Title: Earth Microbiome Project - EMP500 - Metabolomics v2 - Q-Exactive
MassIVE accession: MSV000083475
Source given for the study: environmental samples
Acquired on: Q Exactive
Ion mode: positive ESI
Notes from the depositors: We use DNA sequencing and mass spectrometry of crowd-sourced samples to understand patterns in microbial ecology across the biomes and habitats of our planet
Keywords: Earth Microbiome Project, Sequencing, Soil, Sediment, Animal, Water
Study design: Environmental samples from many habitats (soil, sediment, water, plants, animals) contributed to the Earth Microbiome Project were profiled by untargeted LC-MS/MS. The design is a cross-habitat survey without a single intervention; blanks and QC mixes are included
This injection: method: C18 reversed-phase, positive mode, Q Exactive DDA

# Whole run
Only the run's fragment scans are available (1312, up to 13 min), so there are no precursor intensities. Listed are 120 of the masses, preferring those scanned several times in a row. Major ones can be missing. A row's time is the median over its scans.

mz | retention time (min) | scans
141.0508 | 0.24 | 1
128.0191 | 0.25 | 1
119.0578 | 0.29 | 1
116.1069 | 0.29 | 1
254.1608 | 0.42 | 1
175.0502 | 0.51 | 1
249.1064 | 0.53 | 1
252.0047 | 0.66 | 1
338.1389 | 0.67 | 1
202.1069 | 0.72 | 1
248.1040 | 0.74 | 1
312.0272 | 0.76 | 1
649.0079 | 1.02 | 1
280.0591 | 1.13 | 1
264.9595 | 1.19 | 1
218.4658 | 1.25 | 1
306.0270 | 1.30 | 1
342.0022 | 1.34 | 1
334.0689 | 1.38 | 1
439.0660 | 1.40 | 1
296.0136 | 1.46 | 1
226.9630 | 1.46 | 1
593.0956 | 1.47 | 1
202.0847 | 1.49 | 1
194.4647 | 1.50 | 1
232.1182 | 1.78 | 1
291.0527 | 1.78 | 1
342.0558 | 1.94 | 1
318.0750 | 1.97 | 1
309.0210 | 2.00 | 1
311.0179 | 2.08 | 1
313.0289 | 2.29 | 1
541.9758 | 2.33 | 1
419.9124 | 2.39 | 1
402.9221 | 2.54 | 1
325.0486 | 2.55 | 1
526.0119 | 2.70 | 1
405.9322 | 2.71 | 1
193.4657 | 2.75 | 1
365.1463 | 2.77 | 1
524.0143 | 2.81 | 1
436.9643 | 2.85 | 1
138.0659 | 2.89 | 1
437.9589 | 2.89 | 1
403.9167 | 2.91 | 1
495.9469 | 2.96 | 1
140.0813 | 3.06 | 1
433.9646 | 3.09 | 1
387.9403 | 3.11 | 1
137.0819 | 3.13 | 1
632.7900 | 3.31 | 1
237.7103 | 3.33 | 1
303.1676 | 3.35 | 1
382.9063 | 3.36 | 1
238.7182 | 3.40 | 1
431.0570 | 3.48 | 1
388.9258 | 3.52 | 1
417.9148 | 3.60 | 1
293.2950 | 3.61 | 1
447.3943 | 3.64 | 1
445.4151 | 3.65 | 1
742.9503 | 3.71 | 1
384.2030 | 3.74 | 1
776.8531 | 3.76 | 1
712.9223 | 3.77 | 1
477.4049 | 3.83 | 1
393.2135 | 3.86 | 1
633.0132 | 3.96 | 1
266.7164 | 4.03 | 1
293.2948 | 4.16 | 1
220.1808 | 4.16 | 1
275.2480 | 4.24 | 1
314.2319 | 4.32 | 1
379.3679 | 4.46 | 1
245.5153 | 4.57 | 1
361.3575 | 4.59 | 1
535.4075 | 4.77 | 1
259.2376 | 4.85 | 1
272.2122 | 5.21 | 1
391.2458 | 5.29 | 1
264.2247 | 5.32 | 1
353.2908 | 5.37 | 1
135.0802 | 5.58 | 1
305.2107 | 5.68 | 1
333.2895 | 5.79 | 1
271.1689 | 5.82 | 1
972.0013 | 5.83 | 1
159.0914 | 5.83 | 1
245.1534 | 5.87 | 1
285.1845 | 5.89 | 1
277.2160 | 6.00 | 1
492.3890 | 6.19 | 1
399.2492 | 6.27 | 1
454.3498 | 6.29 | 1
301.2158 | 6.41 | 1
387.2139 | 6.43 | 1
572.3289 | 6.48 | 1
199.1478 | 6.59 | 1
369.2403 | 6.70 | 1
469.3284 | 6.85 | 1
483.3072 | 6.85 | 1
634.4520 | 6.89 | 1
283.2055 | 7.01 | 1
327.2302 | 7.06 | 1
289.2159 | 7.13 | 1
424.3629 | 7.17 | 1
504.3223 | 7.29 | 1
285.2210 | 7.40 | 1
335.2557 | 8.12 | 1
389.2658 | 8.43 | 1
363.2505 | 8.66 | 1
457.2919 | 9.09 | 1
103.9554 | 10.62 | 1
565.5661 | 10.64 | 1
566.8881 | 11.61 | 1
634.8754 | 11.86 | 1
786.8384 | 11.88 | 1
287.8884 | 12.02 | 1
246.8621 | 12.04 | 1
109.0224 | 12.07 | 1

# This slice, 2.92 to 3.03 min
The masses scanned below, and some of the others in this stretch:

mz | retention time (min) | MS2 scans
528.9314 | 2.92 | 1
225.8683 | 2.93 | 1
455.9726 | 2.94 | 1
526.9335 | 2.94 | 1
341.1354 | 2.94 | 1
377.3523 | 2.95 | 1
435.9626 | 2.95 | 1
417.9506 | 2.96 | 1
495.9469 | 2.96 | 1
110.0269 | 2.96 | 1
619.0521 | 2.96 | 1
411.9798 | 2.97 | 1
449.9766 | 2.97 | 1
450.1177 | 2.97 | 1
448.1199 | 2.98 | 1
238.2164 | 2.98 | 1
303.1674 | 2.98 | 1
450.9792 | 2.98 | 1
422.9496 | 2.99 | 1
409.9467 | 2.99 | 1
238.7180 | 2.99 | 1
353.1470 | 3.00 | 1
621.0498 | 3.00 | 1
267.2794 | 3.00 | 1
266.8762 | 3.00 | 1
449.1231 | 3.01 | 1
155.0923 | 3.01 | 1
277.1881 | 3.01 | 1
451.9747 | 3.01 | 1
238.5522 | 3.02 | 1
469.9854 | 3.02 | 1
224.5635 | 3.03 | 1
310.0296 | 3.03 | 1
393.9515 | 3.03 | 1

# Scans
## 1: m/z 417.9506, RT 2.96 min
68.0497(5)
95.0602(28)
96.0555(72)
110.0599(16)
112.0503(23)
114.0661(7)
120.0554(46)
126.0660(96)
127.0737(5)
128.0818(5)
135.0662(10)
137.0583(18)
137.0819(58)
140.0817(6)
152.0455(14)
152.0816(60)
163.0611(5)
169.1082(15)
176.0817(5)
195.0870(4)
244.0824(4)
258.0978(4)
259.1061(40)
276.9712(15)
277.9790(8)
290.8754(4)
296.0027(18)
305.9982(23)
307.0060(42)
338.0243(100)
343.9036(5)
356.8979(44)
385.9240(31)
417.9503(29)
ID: Ion formula probably C12H14Br2N5O2+.
Annotated peaks:
- 68.0497 C4H6N+
- 95.0602 C5H7N2+
- 96.0555 C4H6N3+
- 110.0599 C6H8NO+
- 112.0503 C4H6N3O+
- 114.0661 C4H8N3O+
- 120.0554 C6H6N3+
- 126.0660 C5H8N3O+
- 128.0818 C5H10N3O+
- 135.0662 C6H7N4+
- 137.0583 C6H7N3O+•
- 137.0819 C6H9N4+
- 140.0817 C6H10N3O+
- 152.0455 C6H6N3O2+
- 152.0816 C7H10N3O+
- 163.0611 C7H7N4O+
- 169.1082 C7H13N4O+
- 176.0817 C9H10N3O+
- 195.0870 C8H11N4O2+
- 276.9712 C10H6BrN4O+
- 290.8754 C7H5Br2N2O+ loss of C5H9N3O
- 296.0027 C11H11BrN3O2+ loss of CH3BrN2
- 305.9982 C11H9BrN5O+
- 307.0060 C11H10BrN5O+•
- 338.0243 C12H13BrN5O2+ loss of HBr
- 356.8979 C10H7Br2N4O+ loss of C2H7NO
- 385.9240 C11H10Br2N5O+ loss of CH4O
- 417.9503 C12H14Br2N5O2+ precursor

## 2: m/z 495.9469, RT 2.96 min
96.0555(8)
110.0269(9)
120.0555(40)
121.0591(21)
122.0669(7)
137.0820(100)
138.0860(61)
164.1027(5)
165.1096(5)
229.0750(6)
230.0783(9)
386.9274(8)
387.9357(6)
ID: By mass alone: 137.0820 C6H9N4+, 120.0555 C6H6N3+, 96.0555 C4H6N3+.

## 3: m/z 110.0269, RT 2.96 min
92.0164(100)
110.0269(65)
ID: Likely Hypotaurine, NCCS(=O)O (C2H7NO2S, [M+H]+).
Annotated peaks:
- 92.0164 C2H6NOS+ loss of H2O
- 110.0269 C2H8NO2S+ precursor
Chance of each structure for C2H7NO2S [M+H]+:
- Hypotaurine, NCCS(=O)O: 0.77
- other: 0.23

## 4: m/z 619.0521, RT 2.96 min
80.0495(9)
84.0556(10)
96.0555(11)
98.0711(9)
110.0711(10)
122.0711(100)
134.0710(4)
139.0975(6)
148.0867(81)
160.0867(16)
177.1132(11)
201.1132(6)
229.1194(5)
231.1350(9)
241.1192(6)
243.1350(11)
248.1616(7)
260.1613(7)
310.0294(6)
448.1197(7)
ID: Likely formula C22H24Br2N10O2 ([M+H]+, ion C22H25Br2N10O2+).
Annotated peaks:
- 80.0495 C5H6N+
- 84.0556 C3H6N3+
- 96.0555 C4H6N3+
- 98.0711 C4H8N3+
- 110.0711 C5H8N3+
- 122.0711 C6H8N3+
- 134.0710 C7H8N3+
- 139.0975 C6H11N4+
- 148.0867 C8H10N3+
- 160.0867 C9H10N3+
- 201.1132 C11H13N4+
- 229.1194 C11H13N6+
- 231.1350 C11H15N6+
- 241.1192 C12H13N6+
- 243.1350 C12H15N6+
- 248.1616 C11H18N7+
- 260.1613 C12H18N7+
- 310.0294 C11H13BrN5O+
- 448.1197 C17H23BrN9O+ loss of C5H2BrNO
Chance of each structure for C22H24Br2N10O2 [M+H]+:
- Sceptrin, N=c1[nH]cc(C2C(CNC(=O)c3cc(Br)c[nH]3)C(CNC(=O)c3cc(Br)c[nH]3)C2c2c[nH]c(=N)[nH]2)[nH]1: 0.39
- Ageliferin, Nc1nc(C2c3[nH]c(N)nc3CC(CNC(=O)c3cc(Br)c[nH]3)C2CNC(=O)c2cc(Br)c[nH]2)c[nH]1: 0.28
- Nc1ncc(C(CCNC(=O)c2cc(Br)c[nH]2)c2[nH]c(N)nc2C=CCNC(=O)c2cc(Br)c[nH]2)[nH]1: 0.09
- other: 0.24

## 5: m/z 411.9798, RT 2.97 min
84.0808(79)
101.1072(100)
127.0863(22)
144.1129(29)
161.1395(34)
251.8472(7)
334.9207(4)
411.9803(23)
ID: By mass alone: 161.1395 C6H17N4O+, 144.1129 C6H14N3O+, 127.0863 C6H11N2O+, 101.1072 C5H13N2+, 84.0808 C5H10N+. Commonly read as 84.0808 (lysine or pipecolate immonium), though other structures fit.

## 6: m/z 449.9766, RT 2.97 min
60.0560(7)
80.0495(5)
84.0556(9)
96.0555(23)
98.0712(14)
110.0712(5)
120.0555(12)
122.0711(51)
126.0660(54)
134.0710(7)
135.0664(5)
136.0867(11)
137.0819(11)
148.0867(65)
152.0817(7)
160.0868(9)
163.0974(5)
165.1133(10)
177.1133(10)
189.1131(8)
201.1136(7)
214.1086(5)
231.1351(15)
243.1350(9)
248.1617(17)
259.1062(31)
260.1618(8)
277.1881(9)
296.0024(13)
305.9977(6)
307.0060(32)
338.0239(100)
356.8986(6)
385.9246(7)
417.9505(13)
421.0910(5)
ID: Tentative formulas, best first: C19H15BrCl2N3O+ 0.31. Precursor loses CH4O to 417.9505. By mass alone: 165.1133 C8H13N4+, 163.0974 C8H11N4+, 160.0868 C9H10N3+, 152.0817 C7H10N3O+, 148.0867 C8H10N3+, 137.0819 C6H9N4+, 136.0867 C7H10N3+, 134.0710 C7H8N3+, 126.0660 C5H8N3O+, 122.0711 C6H8N3+, 120.0555 C6H6N3+, 98.0712 C4H8N3+, 96.0555 C4H6N3+, 84.0556 C3H6N3+, 80.0495 C5H6N+.

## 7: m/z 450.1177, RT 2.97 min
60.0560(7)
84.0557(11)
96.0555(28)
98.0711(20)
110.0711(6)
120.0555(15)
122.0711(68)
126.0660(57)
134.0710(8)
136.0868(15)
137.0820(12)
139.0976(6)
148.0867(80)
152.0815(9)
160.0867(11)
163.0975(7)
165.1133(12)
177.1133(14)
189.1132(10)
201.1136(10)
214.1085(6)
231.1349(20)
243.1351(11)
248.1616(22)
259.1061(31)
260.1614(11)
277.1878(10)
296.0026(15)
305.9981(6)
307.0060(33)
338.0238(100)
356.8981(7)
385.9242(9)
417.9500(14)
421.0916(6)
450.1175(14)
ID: By mass alone: 165.1133 C8H13N4+, 163.0975 C8H11N4+, 160.0867 C9H10N3+, 152.0815 C7H10N3O+, 148.0867 C8H10N3+, 139.0976 C6H11N4+, 137.0820 C6H9N4+, 136.0868 C7H10N3+, 134.0710 C7H8N3+, 126.0660 C5H8N3O+, 122.0711 C6H8N3+, 120.0555 C6H6N3+, 110.0711 C5H8N3+, 98.0711 C4H8N3+, 96.0555 C4H6N3+, 84.0557 C3H6N3+.

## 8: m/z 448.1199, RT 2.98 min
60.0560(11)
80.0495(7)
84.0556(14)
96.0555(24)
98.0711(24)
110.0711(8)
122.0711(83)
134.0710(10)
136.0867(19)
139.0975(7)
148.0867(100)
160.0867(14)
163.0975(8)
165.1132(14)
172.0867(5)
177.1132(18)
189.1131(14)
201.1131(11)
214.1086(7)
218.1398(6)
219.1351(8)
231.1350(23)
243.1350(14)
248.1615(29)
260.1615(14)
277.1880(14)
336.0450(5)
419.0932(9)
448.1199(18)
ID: Likely formula C17H22BrN9O ([M+H]+, ion C17H23BrN9O+).
Annotated peaks:
- 80.0495 C5H6N+
- 84.0556 C3H6N3+
- 96.0555 C4H6N3+
- 98.0711 C4H8N3+
- 110.0711 C5H8N3+
- 122.0711 C6H8N3+
- 134.0710 C7H8N3+
- 136.0867 C7H10N3+
- 139.0975 C6H11N4+
- 148.0867 C8H10N3+
- 160.0867 C9H10N3+
- 163.0975 C8H11N4+
- 165.1132 C8H13N4+
- 172.0867 C10H10N3+
- 189.1131 C10H13N4+
- 201.1131 C11H13N4+
- 214.1086 C11H12N5+
- 218.1398 C11H16N5+
- 219.1351 C10H15N6+
- 231.1350 C11H15N6+
- 243.1350 C12H15N6+
- 248.1615 C11H18N7+ loss of C6H5BrN2O
- 260.1615 C12H18N7+ loss of C5H5BrN2O
- 277.1880 C12H21N8+ loss of C5H2BrNO
- 336.0450 C13H15BrN5O+ loss of C4H8N4
- 419.0932 C16H20BrN8O+ loss of CH3N
- 448.1199 C17H23BrN9O+ precursor
Chance of each structure for C17H22BrN9O [M+H]+:
- NCC1C(CNC(=O)c2cc(Br)c[nH]2)C(c2cnc(N)[nH]2)C1c1cnc(N)[nH]1 (in silico): 0.11
- NCC1C(c2cnc(N)[nH]2)C(CNC(=O)c2cc(Br)c[nH]2)C1c1cnc(N)[nH]1 (in silico): 0.03
- other: 0.86

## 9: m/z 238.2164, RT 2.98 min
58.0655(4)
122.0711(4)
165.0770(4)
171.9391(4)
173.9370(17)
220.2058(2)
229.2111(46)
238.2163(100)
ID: By mass alone: 58.0655 C3H8N+.

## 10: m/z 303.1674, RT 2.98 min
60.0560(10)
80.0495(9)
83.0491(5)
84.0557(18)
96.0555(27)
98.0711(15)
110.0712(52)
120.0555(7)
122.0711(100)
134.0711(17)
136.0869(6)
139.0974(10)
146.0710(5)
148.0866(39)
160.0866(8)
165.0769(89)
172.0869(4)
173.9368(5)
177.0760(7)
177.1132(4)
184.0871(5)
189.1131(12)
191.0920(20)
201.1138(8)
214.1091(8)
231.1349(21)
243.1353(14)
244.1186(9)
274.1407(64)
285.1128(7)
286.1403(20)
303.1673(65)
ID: Likely formula C13H18N8O ([M+H]+, ion C13H19N8O+).
Annotated peaks:
- 80.0495 C5H6N+
- 83.0491 C5H7O+
- 84.0557 C3H6N3+
- 96.0555 C4H6N3+
- 98.0711 C4H8N3+
- 110.0712 C5H8N3+ loss of C8H11N5O
- 120.0555 C6H6N3+ loss of C7H13N5O
- 122.0711 C6H8N3+ loss of C7H11N5O
- 134.0711 C7H8N3+ loss of C6H11N5O
- 136.0869 C7H10N3+ loss of C6H9N5O
- 139.0974 C6H11N4+ loss of C7H8N4O
- 146.0710 C8H8N3+ loss of C5H11N5O
- 148.0866 C8H10N3+ loss of C5H9N5O
- 160.0866 C9H10N3+ loss of C4H9N5O
- 165.0769 C7H9N4O+ loss of C6H10N4
- 172.0869 C10H10N3+ loss of C3H9N5O
- 177.0760 C8H9N4O+ loss of C5H10N4
- 189.1131 C10H13N4+ loss of C3H6N4O
- 191.0920 C9H11N4O+ loss of C4H8N4
- 201.1138 C11H13N4+ loss of C2H6N4O
- 214.1091 C11H12N5+ loss of C2H7N3O
- 231.1349 C11H15N6+ loss of C2H4N2O
- 243.1353 C12H15N6+ loss of CH4N2O
- 244.1186 C12H14N5O+ loss of CH5N3
- 274.1407 C12H16N7O+ loss of CH3N
- 286.1403 C13H16N7O+ loss of NH3
- 303.1673 C13H19N8O+ precursor

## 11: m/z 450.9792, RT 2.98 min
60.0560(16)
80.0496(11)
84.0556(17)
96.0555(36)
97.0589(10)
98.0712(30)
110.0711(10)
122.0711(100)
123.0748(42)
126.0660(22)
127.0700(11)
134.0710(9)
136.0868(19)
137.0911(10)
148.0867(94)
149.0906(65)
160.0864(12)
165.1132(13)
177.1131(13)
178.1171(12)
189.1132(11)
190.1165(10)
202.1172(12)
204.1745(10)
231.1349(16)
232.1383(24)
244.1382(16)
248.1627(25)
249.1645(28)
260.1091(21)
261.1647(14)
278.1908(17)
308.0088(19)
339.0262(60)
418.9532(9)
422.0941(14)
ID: By mass alone: 165.1132 C8H13N4+, 160.0864 C9H10N3+, 148.0867 C8H10N3+, 136.0868 C7H10N3+, 134.0710 C7H8N3+, 126.0660 C5H8N3O+, 122.0711 C6H8N3+, 110.0711 C5H8N3+, 98.0712 C4H8N3+, 96.0555 C4H6N3+, 84.0556 C3H6N3+, 80.0496 C5H6N+.

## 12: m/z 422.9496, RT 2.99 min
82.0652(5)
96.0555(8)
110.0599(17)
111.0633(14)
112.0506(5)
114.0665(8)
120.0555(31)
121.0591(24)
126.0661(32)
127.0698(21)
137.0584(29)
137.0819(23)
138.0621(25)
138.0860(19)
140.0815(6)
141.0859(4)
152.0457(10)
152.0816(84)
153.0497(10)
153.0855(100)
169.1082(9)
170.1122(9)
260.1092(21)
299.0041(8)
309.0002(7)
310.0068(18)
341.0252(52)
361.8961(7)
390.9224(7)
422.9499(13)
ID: By mass alone: 169.1082 C7H13N4O+, 152.0816 C7H10N3O+, 152.0457 C6H6N3O2+, 140.0815 C6H10N3O+, 137.0819 C6H9N4+, 126.0661 C5H8N3O+, 120.0555 C6H6N3+, 114.0665 C4H8N3O+, 110.0599 C6H8NO+, 96.0555 C4H6N3+.

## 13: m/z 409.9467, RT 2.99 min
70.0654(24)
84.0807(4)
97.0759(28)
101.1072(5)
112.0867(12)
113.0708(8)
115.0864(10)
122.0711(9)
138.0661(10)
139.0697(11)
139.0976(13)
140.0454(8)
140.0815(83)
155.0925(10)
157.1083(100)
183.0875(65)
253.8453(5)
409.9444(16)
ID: By mass alone: 157.1083 C6H13N4O+, 155.0925 C6H11N4O+, 140.0815 C6H10N3O+, 140.0454 C5H6N3O2+, 139.0976 C6H11N4+, 138.0661 C6H8N3O+, 122.0711 C6H8N3+, 115.0864 C5H11N2O+, 113.0708 C5H9N2O+, 112.0867 C5H10N3+, 97.0759 C5H9N2+, 70.0654 C4H8N+. Commonly read as 70.0654 (proline immonium), though other structures fit.

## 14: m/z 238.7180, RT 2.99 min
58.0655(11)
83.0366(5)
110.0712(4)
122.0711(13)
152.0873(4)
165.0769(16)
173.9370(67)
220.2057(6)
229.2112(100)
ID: Not annotated.

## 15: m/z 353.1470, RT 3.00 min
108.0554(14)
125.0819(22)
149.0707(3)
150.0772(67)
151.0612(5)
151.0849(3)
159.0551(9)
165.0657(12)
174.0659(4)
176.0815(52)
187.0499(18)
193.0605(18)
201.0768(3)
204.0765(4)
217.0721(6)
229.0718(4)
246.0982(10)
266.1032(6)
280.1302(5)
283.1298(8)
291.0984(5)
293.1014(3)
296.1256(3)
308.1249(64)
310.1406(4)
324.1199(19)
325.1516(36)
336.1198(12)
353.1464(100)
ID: Tentative formulas, best first: C16H17N8O2+ 0.19. Precursor loses NH3 to 336.1198, CO to 325.1516, CH3NO to 308.1249. By mass alone: 151.0612 C6H7N4O+, 150.0772 C6H8N5+, 125.0819 C5H9N4+, 108.0554 C5H6N3+.

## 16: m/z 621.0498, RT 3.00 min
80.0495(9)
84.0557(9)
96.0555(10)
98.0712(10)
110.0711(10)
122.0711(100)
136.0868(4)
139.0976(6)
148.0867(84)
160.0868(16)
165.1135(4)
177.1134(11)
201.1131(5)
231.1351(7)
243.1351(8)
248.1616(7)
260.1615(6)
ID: Ion formula probably C22H25Br2N10O2+. The selected precursor is its M+2 isotope peak.

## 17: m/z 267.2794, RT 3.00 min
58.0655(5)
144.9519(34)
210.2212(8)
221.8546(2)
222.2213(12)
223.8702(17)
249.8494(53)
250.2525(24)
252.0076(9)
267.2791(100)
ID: Likely formula C17H34N2 ([M+H]+, ion C17H35N2+).

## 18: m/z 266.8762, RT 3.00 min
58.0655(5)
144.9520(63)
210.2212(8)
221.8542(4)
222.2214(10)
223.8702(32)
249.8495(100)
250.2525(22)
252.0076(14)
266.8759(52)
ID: Likely formula C5H4Br2N2O ([M+H]+, ion C5H5Br2N2O+).
Annotated peaks:
- 221.8542 C4H2Br2N+ loss of CH3NO
- 223.8702 C4H4Br2N+ loss of HNCO
- 249.8495 C5H2Br2NO+ loss of NH3
- 266.8759 C5H5Br2N2O+ precursor
Chance of each structure for C5H4Br2N2O [M+H]+:
- 4,5-dibromo-1h-pyrrole-2-carboxamide, NC(=O)c1cc(Br)c(Br)[nH]1: 0.35
- dibromopyrrole-2-carboxamide, NC(=O)c1[nH]cc(Br)c1Br: 0.13
- other: 0.52

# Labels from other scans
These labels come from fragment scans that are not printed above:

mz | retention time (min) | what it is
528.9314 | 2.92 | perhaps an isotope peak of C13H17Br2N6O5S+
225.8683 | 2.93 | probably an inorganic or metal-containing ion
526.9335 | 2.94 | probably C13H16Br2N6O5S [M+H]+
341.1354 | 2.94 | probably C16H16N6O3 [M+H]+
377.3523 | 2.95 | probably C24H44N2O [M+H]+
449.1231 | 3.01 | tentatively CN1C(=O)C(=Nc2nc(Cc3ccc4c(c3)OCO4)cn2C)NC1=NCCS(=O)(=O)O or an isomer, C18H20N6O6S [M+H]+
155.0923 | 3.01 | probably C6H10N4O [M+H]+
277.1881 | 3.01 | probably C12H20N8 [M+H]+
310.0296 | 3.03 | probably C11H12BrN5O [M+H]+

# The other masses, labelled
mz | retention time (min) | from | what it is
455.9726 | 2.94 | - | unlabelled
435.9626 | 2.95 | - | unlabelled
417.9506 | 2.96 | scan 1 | tentatively C12H14Br2N5O2+
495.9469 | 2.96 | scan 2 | unlabelled
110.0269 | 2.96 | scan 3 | likely Hypotaurine, C2H7NO2S [M+H]+
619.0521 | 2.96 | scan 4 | probably C22H24Br2N10O2 [M+H]+
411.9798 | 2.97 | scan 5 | unlabelled
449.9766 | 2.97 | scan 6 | unlabelled
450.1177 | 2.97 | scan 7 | unlabelled
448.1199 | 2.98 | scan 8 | probably C17H22BrN9O [M+H]+
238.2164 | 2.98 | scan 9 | unlabelled
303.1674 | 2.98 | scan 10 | probably C13H18N8O [M+H]+
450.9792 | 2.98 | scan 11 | unlabelled
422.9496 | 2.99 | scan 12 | unlabelled
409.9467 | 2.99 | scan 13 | unlabelled
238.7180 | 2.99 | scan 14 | unlabelled
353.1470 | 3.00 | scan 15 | unlabelled
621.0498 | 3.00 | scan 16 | perhaps an isotope peak of C22H25Br2N10O2+
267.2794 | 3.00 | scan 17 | probably C17H34N2 [M+H]+
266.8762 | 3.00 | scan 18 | probably C5H4Br2N2O [M+H]+
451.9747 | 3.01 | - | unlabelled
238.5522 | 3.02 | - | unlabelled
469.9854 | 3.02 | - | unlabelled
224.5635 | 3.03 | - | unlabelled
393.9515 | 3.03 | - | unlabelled